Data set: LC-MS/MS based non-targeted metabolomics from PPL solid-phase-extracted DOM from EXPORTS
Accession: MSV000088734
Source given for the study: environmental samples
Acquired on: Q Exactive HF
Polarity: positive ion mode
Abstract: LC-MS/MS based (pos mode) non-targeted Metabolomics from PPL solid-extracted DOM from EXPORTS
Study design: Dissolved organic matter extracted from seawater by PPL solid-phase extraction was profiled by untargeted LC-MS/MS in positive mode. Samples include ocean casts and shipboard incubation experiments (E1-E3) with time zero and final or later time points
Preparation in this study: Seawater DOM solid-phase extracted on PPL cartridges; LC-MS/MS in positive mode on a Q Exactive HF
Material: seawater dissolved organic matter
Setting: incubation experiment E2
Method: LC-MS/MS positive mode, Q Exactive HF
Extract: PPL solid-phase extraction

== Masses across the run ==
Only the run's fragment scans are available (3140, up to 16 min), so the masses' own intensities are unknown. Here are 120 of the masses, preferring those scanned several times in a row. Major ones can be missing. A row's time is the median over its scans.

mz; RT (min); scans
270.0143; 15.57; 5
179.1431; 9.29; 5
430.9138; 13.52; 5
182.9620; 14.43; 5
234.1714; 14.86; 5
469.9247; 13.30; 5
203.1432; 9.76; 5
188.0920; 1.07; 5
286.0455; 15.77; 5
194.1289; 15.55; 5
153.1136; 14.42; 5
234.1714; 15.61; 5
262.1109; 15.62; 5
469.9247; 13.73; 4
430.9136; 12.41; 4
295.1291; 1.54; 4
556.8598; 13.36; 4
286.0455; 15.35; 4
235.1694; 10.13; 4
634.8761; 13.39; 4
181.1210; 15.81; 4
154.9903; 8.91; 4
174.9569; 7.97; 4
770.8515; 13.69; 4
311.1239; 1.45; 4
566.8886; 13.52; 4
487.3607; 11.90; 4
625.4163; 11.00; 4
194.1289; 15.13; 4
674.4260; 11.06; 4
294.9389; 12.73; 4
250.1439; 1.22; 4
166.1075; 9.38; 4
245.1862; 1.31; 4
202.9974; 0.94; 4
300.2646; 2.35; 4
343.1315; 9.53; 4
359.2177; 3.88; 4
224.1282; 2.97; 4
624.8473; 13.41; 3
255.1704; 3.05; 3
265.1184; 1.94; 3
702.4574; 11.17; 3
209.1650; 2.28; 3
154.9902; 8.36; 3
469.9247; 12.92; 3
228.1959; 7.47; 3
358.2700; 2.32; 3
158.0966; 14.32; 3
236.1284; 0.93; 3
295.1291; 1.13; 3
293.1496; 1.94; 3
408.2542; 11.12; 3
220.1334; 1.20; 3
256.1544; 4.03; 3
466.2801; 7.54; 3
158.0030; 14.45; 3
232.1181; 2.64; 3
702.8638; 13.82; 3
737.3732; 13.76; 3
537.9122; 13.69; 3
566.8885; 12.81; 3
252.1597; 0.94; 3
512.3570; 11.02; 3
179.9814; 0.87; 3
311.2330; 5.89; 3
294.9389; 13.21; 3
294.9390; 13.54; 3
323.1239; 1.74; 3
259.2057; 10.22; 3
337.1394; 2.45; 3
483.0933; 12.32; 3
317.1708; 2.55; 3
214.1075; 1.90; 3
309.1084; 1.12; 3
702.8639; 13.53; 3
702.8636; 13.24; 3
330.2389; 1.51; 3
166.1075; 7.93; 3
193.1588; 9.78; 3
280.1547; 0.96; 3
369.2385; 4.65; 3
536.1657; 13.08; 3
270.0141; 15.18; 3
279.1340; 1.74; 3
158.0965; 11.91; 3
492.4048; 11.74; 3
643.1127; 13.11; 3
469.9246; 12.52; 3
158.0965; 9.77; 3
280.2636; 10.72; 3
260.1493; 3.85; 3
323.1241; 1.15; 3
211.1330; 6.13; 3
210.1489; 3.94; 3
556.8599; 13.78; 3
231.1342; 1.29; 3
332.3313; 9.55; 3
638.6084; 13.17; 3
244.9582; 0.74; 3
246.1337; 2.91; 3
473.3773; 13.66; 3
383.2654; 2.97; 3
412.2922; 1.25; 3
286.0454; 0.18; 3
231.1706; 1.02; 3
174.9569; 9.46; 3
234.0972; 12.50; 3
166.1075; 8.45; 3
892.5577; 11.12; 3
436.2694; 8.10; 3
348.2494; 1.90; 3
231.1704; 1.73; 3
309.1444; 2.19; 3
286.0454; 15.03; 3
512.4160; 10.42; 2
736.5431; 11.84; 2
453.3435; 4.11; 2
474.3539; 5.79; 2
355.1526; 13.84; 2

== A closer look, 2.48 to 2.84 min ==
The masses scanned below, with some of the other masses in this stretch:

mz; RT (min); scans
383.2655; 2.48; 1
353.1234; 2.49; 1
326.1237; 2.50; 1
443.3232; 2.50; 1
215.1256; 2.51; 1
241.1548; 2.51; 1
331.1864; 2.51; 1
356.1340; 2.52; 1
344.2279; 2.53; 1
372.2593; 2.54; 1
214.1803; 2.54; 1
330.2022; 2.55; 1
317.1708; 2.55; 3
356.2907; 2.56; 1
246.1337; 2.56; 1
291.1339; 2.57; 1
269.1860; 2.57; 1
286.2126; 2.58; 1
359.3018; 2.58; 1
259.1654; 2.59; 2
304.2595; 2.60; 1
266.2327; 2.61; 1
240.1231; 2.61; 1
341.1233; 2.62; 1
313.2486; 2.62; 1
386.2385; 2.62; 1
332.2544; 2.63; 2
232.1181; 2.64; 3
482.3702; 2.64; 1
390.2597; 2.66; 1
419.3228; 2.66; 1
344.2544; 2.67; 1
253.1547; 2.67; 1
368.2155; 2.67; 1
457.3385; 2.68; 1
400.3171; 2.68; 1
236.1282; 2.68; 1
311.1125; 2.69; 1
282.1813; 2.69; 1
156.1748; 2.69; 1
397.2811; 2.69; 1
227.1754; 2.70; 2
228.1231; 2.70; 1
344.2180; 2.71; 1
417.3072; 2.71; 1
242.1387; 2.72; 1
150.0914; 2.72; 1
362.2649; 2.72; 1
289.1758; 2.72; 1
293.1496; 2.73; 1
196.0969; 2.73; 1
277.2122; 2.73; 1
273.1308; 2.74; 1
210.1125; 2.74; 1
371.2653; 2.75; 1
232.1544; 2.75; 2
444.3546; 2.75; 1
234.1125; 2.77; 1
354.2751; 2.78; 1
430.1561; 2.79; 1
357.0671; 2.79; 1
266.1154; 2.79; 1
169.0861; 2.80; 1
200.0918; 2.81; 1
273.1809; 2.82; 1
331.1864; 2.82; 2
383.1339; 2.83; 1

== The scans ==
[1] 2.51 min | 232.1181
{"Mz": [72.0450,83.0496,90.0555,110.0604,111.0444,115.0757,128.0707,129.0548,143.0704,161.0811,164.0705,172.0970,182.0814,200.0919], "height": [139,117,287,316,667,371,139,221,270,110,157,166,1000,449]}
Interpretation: Likely formula C10H17NO5 ([M+H]+, ion C10H18NO5+). Confidence 0.99. Class: Carboxylic acids and derivatives.
Fragment ions: 72.0450 = C3H6NO+; 83.0496 = C5H7O+; 90.0555 = C3H8NO2+; 110.0604 = C6H8NO+; 111.0444 = C6H7O2+; 115.0757 = C6H11O2+; 128.0707 = C6H10NO2+; 129.0548 = C6H9O3+; 143.0704 = C7H11O3+ (loss of C3H7NO2); 161.0811 = C7H13O4+ (loss of C3H5NO); 164.0705 = C9H10NO2+; 172.0970 = C8H14NO3+ (loss of C2H4O2); 182.0814 = C9H12NO3+; 200.0919 = C9H14NO4+ (loss of CH4O)

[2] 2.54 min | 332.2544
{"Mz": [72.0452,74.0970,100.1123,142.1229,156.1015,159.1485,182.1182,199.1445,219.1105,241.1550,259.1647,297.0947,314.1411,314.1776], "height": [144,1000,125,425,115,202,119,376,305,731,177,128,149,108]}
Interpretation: By mass alone: 142.1229 C8H16NO+, 100.1123 C6H14N+, 74.0970 C4H12N+. Tentative formulas, best first: C16H34N3O4+ 0.13. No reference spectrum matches.

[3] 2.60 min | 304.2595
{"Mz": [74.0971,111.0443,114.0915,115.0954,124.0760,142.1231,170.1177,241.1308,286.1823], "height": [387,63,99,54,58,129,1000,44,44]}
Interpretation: By mass alone: 142.1231 C8H16NO+, 114.0915 C6H12NO+, 74.0971 C4H12N+. Tentative formulas, best first: C15H34N3O3+ 0.15. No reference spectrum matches.

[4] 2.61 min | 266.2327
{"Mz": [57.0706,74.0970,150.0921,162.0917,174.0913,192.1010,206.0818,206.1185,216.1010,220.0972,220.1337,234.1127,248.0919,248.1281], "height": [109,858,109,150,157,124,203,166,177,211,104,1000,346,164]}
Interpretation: Tentative composition C13H32NO4+. The call may need more than this one scan. Much of the strong signal is not assigned to this ion.

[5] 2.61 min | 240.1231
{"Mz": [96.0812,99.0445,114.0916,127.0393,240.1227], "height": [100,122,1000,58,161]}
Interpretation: Likely formula C12H17NO4 ([M+H]+, ion C12H18NO4+). Confidence 0.80.
Fragment ions: 96.0812 = C6H10N+; 99.0445 = C5H7O2+; 114.0916 = C6H12NO+; 127.0393 = C6H7O3+; 240.1227 = precursor

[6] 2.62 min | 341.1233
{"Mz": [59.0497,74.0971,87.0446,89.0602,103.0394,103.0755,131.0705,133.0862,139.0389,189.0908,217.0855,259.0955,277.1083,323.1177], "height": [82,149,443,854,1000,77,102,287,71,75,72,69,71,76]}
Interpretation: Likely formula C16H20O8 ([M+H]+, ion C16H21O8+). Confidence 0.87.
Fragment ions: 59.0497 = C3H7O+; 87.0446 = C4H7O2+; 89.0602 = C4H9O2+; 103.0394 = C4H7O3+; 103.0755 = C5H11O2+; 131.0705 = C6H11O3+; 133.0862 = C6H13O3+; 139.0389 = C7H7O3+; 189.0908 = C12H13O2+; 277.1083 = C15H17O5+ (loss of CH2O2 + H2O)

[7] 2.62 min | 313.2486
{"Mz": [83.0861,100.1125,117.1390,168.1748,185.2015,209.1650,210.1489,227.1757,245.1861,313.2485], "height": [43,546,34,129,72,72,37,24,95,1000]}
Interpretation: Likely formula C17H32N2O3 ([M+H]+, ion C17H33N2O3+). Confidence 0.88.
Fragment ions: 83.0861 = C6H11+; 100.1125 = C6H14N+; 117.1390 = C6H17N2+; 168.1748 = C11H22N+; 185.2015 = C11H25N2+; 209.1650 = C12H21N2O+; 210.1489 = C12H20NO2+; 227.1757 = C12H23N2O2+ (loss of C5H10O); 245.1861 = C12H25N2O3+ (loss of C5H8); 313.2485 = precursor
Possible structures for C17H32N2O3 [M+H]+ (probability): O=C(O)CCCCC(=O)NCCCCCCNC1CCCC1 (in silico) (0.17); other (0.83)

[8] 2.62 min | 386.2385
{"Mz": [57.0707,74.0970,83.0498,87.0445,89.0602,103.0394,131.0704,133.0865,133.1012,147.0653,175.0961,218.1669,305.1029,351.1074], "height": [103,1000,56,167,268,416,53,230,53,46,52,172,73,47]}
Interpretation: Tentative composition C16H36NO9+. Confidence 0.84.
Fragment ions: 57.0707 = C4H9+; 83.0498 = C5H7O+; 87.0445 = C4H7O2+; 89.0602 = C4H9O2+; 103.0394 = C4H7O3+; 131.0704 = C6H11O3+; 133.0865 = C6H13O3+; 133.1012 = C10H13+; 147.0653 = C6H11O4+; 175.0961 = C8H15O4+; 218.1669 = C15H22O+•

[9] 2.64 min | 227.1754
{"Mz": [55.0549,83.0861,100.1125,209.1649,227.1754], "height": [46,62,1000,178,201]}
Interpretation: Ion formula C12H23N2O2+; adduct and structure open. Confidence 1.00.
Fragment ions: 55.0549 = C4H7+; 83.0861 = C6H11+; 100.1125 = C6H14N+; 209.1649 = C12H21N2O+ (loss of H2O); 227.1754 = precursor

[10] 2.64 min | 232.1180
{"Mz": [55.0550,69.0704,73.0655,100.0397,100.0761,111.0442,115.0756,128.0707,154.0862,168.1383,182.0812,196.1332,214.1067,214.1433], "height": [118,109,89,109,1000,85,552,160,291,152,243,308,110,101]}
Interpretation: Likely formula C10H17NO5 ([M+H]+, ion C10H18NO5+). Confidence 0.99.
Fragment ions: 55.0550 = C4H7+; 69.0704 = C5H9+; 73.0655 = C4H9O+; 100.0397 = C4H6NO2+; 100.0761 = C5H10NO+; 111.0442 = C6H7O2+; 115.0756 = C6H11O2+; 128.0707 = C6H10NO2+; 154.0862 = C8H12NO2+ (loss of C2H6O3); 182.0812 = C9H12NO3+

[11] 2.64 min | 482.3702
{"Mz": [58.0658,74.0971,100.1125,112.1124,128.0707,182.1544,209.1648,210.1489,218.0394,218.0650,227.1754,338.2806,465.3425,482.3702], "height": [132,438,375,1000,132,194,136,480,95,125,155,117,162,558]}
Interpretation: By mass alone: 128.0707 C6H10NO2+, 112.1124 C7H14N+, 100.1125 C6H14N+, 74.0971 C4H12N+. Formula: undetermined. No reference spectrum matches.

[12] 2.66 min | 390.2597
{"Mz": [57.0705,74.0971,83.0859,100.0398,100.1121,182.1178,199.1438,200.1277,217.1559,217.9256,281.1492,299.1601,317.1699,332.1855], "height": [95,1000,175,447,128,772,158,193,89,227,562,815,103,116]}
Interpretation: Tentative composition C18H36N3O6+. This ion alone may not settle the call. Confidence 0.81.
Fragment ions: 57.0705 = C4H9+; 74.0971 = C4H12N+; 83.0859 = C6H11+; 100.0398 = C4H6NO2+; 100.1121 = C6H14N+; 182.1178 = C10H16NO2+; 199.1438 = C10H19N2O2+; 217.1559 = C10H21N2O3+

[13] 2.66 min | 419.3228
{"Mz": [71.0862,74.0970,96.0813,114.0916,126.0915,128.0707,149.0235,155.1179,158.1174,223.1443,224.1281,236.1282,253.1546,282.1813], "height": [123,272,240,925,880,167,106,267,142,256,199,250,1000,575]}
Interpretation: By mass alone: 149.0235 C8H5O3+, 128.0707 C6H10NO2+, 126.0915 C7H12NO+, 114.0916 C6H12NO+, 96.0813 C6H10N+, 74.0970 C4H12N+, 71.0862 C5H11+. Formula: undetermined. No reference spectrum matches.

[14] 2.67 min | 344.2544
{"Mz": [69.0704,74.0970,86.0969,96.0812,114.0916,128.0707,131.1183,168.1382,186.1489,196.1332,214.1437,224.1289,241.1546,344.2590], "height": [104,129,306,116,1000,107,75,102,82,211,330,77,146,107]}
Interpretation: Likely formula C17H33N3O4 ([M+H]+, ion C17H34N3O4+). Confidence 0.71.
Fragment ions: 69.0704 = C5H9+; 74.0970 = C4H12N+; 86.0969 = C5H12N+; 96.0812 = C6H10N+; 114.0916 = C6H12NO+; 128.0707 = C6H10NO2+; 131.1183 = C6H15N2O+; 168.1382 = C10H18NO+; 186.1489 = C10H20NO2+; 196.1332 = C11H18NO2+; 214.1437 = C11H20NO3+; 241.1546 = C12H21N2O3+; 344.2590 = precursor

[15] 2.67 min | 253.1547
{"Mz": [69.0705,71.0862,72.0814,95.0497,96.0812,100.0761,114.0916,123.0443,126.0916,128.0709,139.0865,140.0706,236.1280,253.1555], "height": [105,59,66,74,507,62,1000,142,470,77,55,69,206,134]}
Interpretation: Ion formula C13H21N2O3+; adduct and structure open. Confidence 0.99.
Fragment ions: 69.0705 = C5H9+; 71.0862 = C5H11+; 72.0814 = C4H10N+; 95.0497 = C6H7O+; 96.0812 = C6H10N+; 100.0761 = C5H10NO+; 114.0916 = C6H12NO+; 123.0443 = C7H7O2+; 126.0916 = C7H12NO+; 128.0709 = C6H10NO2+; 139.0865 = C7H11N2O+; 140.0706 = C7H10NO2+; 236.1280 = C13H18NO3+ (loss of NH3); 253.1555 = precursor

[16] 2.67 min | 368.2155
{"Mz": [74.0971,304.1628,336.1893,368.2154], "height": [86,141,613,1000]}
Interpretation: Tentative composition C16H31N3NaO5+. This ion alone may not settle the call.

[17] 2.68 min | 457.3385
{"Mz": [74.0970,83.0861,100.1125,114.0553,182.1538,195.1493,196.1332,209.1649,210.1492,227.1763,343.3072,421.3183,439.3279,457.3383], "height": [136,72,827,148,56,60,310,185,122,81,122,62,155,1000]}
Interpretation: Likely formula C23H44N4O5 ([M+H]+, ion C23H45N4O5+). Confidence 0.98.
Fragment ions: 74.0970 = C4H12N+; 83.0861 = C6H11+; 100.1125 = C6H14N+; 114.0553 = C5H8NO2+; 182.1538 = C11H20NO+; 195.1493 = C11H19N2O+; 196.1332 = C11H18NO2+; 209.1649 = C12H21N2O+; 210.1492 = C12H20NO2+; 227.1763 = C12H23N2O2+; 343.3072 = C18H39N4O2+; 421.3183 = C23H41N4O3+ (loss of 2 H2O); 457.3383 = precursor

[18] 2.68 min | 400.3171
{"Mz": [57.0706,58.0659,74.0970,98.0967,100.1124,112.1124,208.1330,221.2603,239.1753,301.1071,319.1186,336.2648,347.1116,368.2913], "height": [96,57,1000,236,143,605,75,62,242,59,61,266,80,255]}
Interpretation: Mass differences fit CH4O to 368.2913. Tentative formulas, best first: C21H42N3O4+ 0.67. If right, neutral C21H41N3O4, [M+H]+. Under C21H42N3O4+: fragments: 368.2913 C20H38N3O3+, 336.2648 C19H34N3O2+, 239.1753 C13H23N2O2+, 208.1330 C12H18NO2+, 112.1124 C7H14N+, 100.1124 C6H14N+, 98.0967 C6H12N+, 74.0970 C4H12N+, 58.0659 C3H8N+, 57.0706 C4H9+. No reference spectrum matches.

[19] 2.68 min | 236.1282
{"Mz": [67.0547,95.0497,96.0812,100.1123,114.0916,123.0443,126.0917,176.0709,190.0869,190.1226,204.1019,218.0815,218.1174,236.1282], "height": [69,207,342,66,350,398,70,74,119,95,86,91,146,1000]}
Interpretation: Ion formula C13H18NO3+; adduct and structure open. Confidence 0.99.
Fragment ions: 67.0547 = C5H7+; 95.0497 = C6H7O+; 96.0812 = C6H10N+; 100.1123 = C6H14N+; 114.0916 = C6H12NO+; 123.0443 = C7H7O2+; 126.0917 = C7H12NO+; 176.0709 = C10H10NO2+ (loss of C3H8O); 190.0869 = C11H12NO2+ (loss of C2H6O); 190.1226 = C12H16NO+ (loss of CH2O2); 204.1019 = C12H14NO2+ (loss of CH4O); 218.1174 = C13H16NO2+ (loss of H2O); 236.1282 = precursor

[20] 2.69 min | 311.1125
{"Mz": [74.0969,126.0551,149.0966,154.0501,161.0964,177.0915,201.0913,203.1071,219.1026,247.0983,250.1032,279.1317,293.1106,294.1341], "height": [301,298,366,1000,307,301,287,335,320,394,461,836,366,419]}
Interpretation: Likely formula C15H18O7 ([M+H]+, ion C15H19O7+). Confidence 0.80.
Fragment ions: 149.0966 = C10H13O+; 161.0964 = C11H13O+; 177.0915 = C11H13O2+; 201.0913 = C13H13O2+; 203.1071 = C13H15O2+; 219.1026 = C13H15O3+ (loss of C2H4O4)

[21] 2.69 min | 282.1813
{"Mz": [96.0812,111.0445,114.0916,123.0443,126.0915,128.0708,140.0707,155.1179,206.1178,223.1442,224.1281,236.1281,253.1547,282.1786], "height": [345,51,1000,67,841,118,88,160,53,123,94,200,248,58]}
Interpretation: Tentative composition C14H24N3O3+. Confidence 0.80.
Fragment ions: 96.0812 = C6H10N+; 111.0445 = C6H7O2+; 114.0916 = C6H12NO+; 123.0443 = C7H7O2+; 126.0915 = C7H12NO+; 128.0708 = C6H10NO2+; 140.0707 = C7H10NO2+; 155.1179 = C8H15N2O+; 206.1178 = C12H16NO2+ (loss of C2H8N2O); 223.1442 = C12H19N2O2+ (loss of C2H5NO); 224.1281 = C12H18NO3+ (loss of C2H6N2); 236.1281 = C13H18NO3+ (loss of CH6N2); 253.1547 = C13H21N2O3+ (loss of CH3N)

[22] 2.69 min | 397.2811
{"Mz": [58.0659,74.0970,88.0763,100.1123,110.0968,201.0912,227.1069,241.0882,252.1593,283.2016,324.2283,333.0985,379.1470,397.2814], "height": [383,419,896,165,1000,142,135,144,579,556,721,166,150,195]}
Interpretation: By mass alone: 110.0968 C7H12N+, 100.1123 C6H14N+, 88.0763 C4H10NO+, 74.0970 C4H12N+. Tentative formulas, best first: C20H37N4O4+ 0.29. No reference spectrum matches.

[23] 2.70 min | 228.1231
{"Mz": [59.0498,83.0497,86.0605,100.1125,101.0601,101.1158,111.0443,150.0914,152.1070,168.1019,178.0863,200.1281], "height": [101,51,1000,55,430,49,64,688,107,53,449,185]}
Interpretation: Ion formula C11H18NO4+; adduct and structure open. Confidence 1.00.
Fragment ions: 59.0498 = C3H7O+; 83.0497 = C5H7O+; 86.0605 = C4H8NO+; 100.1125 = C6H14N+; 101.0601 = C5H9O2+; 111.0443 = C6H7O2+; 150.0914 = C9H12NO+ (loss of C2H6O3); 152.1070 = C9H14NO+ (loss of C2H4O3); 168.1019 = C9H14NO2+ (loss of C2H4O2); 178.0863 = C10H12NO2+; 200.1281 = C10H18NO3+ (loss of CO)

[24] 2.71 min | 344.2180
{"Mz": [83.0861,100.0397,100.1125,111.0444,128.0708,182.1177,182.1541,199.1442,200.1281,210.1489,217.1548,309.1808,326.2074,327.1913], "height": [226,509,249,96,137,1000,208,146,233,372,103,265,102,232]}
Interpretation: Likely formula C16H29N3O5 ([M+H]+, ion C16H30N3O5+). Confidence 0.95.
Fragment ions: 83.0861 = C6H11+; 100.0397 = C4H6NO2+; 100.1125 = C6H14N+; 111.0444 = C6H7O2+; 128.0708 = C6H10NO2+; 182.1177 = C10H16NO2+; 182.1541 = C11H20NO+; 199.1442 = C10H19N2O2+; 200.1281 = C10H18NO3+; 210.1489 = C12H20NO2+; 217.1548 = C10H21N2O3+

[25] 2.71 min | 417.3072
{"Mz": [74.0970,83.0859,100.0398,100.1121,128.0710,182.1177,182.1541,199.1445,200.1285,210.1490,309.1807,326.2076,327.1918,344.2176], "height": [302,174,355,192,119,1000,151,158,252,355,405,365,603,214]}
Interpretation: By mass alone: 128.0710 C6H10NO2+, 100.1121 C6H14N+, 100.0398 C4H6NO2+, 83.0859 C6H11+, 74.0970 C4H12N+. Formula: undetermined. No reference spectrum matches.

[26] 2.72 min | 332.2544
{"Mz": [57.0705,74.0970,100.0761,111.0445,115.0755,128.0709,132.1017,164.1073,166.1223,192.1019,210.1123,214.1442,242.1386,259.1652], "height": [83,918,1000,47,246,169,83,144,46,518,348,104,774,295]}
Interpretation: By mass alone: 128.0709 C6H10NO2+, 115.0755 C6H11O2+, 100.0761 C5H10NO+, 74.0970 C4H12N+, 57.0705 C4H9+. Formula: undetermined. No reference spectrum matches.

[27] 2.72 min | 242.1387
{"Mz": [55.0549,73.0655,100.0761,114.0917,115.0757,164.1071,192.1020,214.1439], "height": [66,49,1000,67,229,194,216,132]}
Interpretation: Ion formula C12H20NO4+; adduct and structure open. Confidence 1.00.
Fragment ions: 55.0549 = C4H7+; 73.0655 = C4H9O+; 100.0761 = C5H10NO+; 114.0917 = C6H12NO+; 115.0757 = C6H11O2+; 164.1071 = C10H14NO+ (loss of C2H6O3); 192.1020 = C11H14NO2+; 214.1439 = C11H20NO3+ (loss of CO)

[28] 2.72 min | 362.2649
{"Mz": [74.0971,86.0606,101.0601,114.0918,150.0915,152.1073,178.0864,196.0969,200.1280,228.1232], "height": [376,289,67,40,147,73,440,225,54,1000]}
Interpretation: Tentative composition C17H36N3O5+. This ion alone may not settle the call. Confidence 0.89.
Fragment ions: 74.0971 = C4H12N+; 86.0606 = C4H8NO+; 101.0601 = C5H9O2+; 114.0918 = C6H12NO+; 150.0915 = C9H12NO+; 152.1073 = C9H14NO+; 178.0864 = C10H12NO2+; 196.0969 = C10H14NO3+; 200.1280 = C10H18NO3+

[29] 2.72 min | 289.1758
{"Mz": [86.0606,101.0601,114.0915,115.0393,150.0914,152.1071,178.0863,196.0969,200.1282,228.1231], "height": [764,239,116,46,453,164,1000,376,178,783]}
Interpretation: Tentative composition C13H25N2O5+. Confidence 0.72.
Fragment ions: 86.0606 = C4H8NO+; 101.0601 = C5H9O2+; 114.0915 = C6H12NO+; 115.0393 = C5H7O3+; 150.0914 = C9H12NO+; 152.1071 = C9H14NO+; 178.0863 = C10H12NO2+; 196.0969 = C10H14NO3+; 200.1282 = C10H18NO3+ (loss of C3H7NO2); 228.1231 = C11H18NO4+ (loss of C2H7NO)

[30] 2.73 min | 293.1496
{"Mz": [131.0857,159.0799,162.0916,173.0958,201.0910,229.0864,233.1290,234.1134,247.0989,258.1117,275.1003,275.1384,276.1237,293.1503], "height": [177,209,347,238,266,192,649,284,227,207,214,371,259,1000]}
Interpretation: Ion formula C15H21N2O4+; adduct and structure open. Confidence 0.95.
Fragment ions: 131.0857 = C10H11+; 162.0916 = C10H12NO+; 173.0958 = C12H13O+; 201.0910 = C13H13O2+ (loss of C2H8N2O2); 229.0864 = C14H13O3+; 233.1290 = C13H17N2O2+ (loss of C2H4O2); 234.1134 = C13H16NO3+ (loss of C2H5NO); 276.1237 = C15H18NO4+ (loss of NH3); 293.1503 = precursor

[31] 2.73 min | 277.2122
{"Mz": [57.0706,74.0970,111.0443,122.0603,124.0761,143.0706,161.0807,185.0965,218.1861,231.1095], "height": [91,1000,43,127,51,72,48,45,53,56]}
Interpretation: Tentative composition C13H29N2O4+. This ion alone may not settle the call. Confidence 0.72.
Fragment ions: 57.0706 = C4H9+; 74.0970 = C4H12N+; 111.0443 = C6H7O2+; 122.0603 = C7H8NO+; 124.0761 = C7H10NO+; 143.0706 = C7H11O3+; 161.0807 = C7H13O4+

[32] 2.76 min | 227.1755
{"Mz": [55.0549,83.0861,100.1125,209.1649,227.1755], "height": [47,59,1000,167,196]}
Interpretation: Ion formula C12H23N2O2+; adduct and structure open. Confidence 1.00.
Fragment ions: 55.0549 = C4H7+; 83.0861 = C6H11+; 100.1125 = C6H14N+; 209.1649 = C12H21N2O+ (loss of H2O); 227.1755 = precursor

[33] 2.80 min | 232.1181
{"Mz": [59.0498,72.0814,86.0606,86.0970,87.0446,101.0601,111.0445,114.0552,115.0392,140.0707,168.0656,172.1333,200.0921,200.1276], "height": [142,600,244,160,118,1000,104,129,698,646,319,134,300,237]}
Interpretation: Likely formula C10H17NO5 ([M+H]+, ion C10H18NO5+). Confidence 0.98.
Fragment ions: 59.0498 = C3H7O+; 72.0814 = C4H10N+; 86.0606 = C4H8NO+; 86.0970 = C5H12N+; 87.0446 = C4H7O2+; 101.0601 = C5H9O2+; 111.0445 = C6H7O2+; 114.0552 = C5H8NO2+; 115.0392 = C5H7O3+; 140.0707 = C7H10NO2+ (loss of C3H8O3); 168.0656 = C8H10NO3+; 200.0921 = C9H14NO4+ (loss of CH4O)

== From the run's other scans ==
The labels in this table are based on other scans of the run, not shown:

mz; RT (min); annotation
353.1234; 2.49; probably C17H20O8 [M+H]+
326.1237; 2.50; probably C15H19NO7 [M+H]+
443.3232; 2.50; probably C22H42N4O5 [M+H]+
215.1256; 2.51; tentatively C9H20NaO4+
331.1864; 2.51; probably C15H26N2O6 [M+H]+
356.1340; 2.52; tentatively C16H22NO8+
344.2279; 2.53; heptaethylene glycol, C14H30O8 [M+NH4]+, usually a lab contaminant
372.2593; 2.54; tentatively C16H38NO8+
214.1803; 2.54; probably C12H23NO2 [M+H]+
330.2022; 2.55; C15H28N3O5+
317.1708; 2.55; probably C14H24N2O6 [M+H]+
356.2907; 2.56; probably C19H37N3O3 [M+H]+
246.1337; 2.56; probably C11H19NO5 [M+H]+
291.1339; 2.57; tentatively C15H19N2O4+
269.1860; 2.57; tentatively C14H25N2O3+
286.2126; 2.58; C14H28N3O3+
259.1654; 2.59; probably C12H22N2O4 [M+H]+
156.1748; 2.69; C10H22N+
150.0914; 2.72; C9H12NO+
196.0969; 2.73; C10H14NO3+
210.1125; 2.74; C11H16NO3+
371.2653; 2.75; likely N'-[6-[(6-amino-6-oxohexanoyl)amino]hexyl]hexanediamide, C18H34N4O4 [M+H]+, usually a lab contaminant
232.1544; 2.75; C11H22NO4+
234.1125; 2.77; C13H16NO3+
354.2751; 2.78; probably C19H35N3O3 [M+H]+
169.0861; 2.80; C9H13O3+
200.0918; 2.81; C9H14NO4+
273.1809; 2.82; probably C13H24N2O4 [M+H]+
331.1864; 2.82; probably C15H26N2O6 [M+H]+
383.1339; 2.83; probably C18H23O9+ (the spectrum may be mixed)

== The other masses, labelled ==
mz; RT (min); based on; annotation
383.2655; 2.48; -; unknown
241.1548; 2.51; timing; probably [M+H-H2O]+ of the molecule that gives 259.1654 (C12H22N2O4)
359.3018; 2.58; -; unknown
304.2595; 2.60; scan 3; unknown
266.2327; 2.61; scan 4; tentatively C13H32NO4+ (the spectrum may be mixed)
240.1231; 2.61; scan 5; probably C12H17NO4 [M+H]+
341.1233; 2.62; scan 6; probably C16H20O8 [M+H]+
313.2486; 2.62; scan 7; probably C17H32N2O3 [M+H]+
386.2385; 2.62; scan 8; tentatively C16H36NO9+
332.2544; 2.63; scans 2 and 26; unknown
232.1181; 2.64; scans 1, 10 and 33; probably C10H17NO5 [M+H]+
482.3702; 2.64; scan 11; unknown
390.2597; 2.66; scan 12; tentatively C18H36N3O6+
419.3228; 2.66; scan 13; unknown
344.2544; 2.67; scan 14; probably C17H33N3O4 [M+H]+
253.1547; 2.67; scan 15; C13H21N2O3+
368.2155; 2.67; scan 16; tentatively C16H31N3NaO5+
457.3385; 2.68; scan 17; probably C23H44N4O5 [M+H]+
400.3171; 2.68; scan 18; unknown
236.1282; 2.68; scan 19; C13H18NO3+
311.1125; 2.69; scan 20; probably C15H18O7 [M+H]+
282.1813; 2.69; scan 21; tentatively C14H24N3O3+
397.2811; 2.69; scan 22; unknown
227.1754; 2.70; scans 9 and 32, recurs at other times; C12H23N2O2+ (perhaps background, or a peak's tail)
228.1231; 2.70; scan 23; C11H18NO4+
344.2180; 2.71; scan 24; probably C16H29N3O5 [M+H]+
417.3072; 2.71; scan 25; unknown
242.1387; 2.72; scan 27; C12H20NO4+
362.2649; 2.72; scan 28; tentatively C17H36N3O5+
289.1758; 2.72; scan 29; tentatively C13H25N2O5+
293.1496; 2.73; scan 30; C15H21N2O4+
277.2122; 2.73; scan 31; tentatively C13H29N2O4+
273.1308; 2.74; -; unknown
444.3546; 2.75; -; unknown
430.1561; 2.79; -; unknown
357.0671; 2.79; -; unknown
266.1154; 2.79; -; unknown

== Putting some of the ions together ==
- At 2.59 min, 2 masses probably come from one molecule, C12H22N2O4: 259.1654 [M+H]+ and 241.1548 [M+H-H2O]+.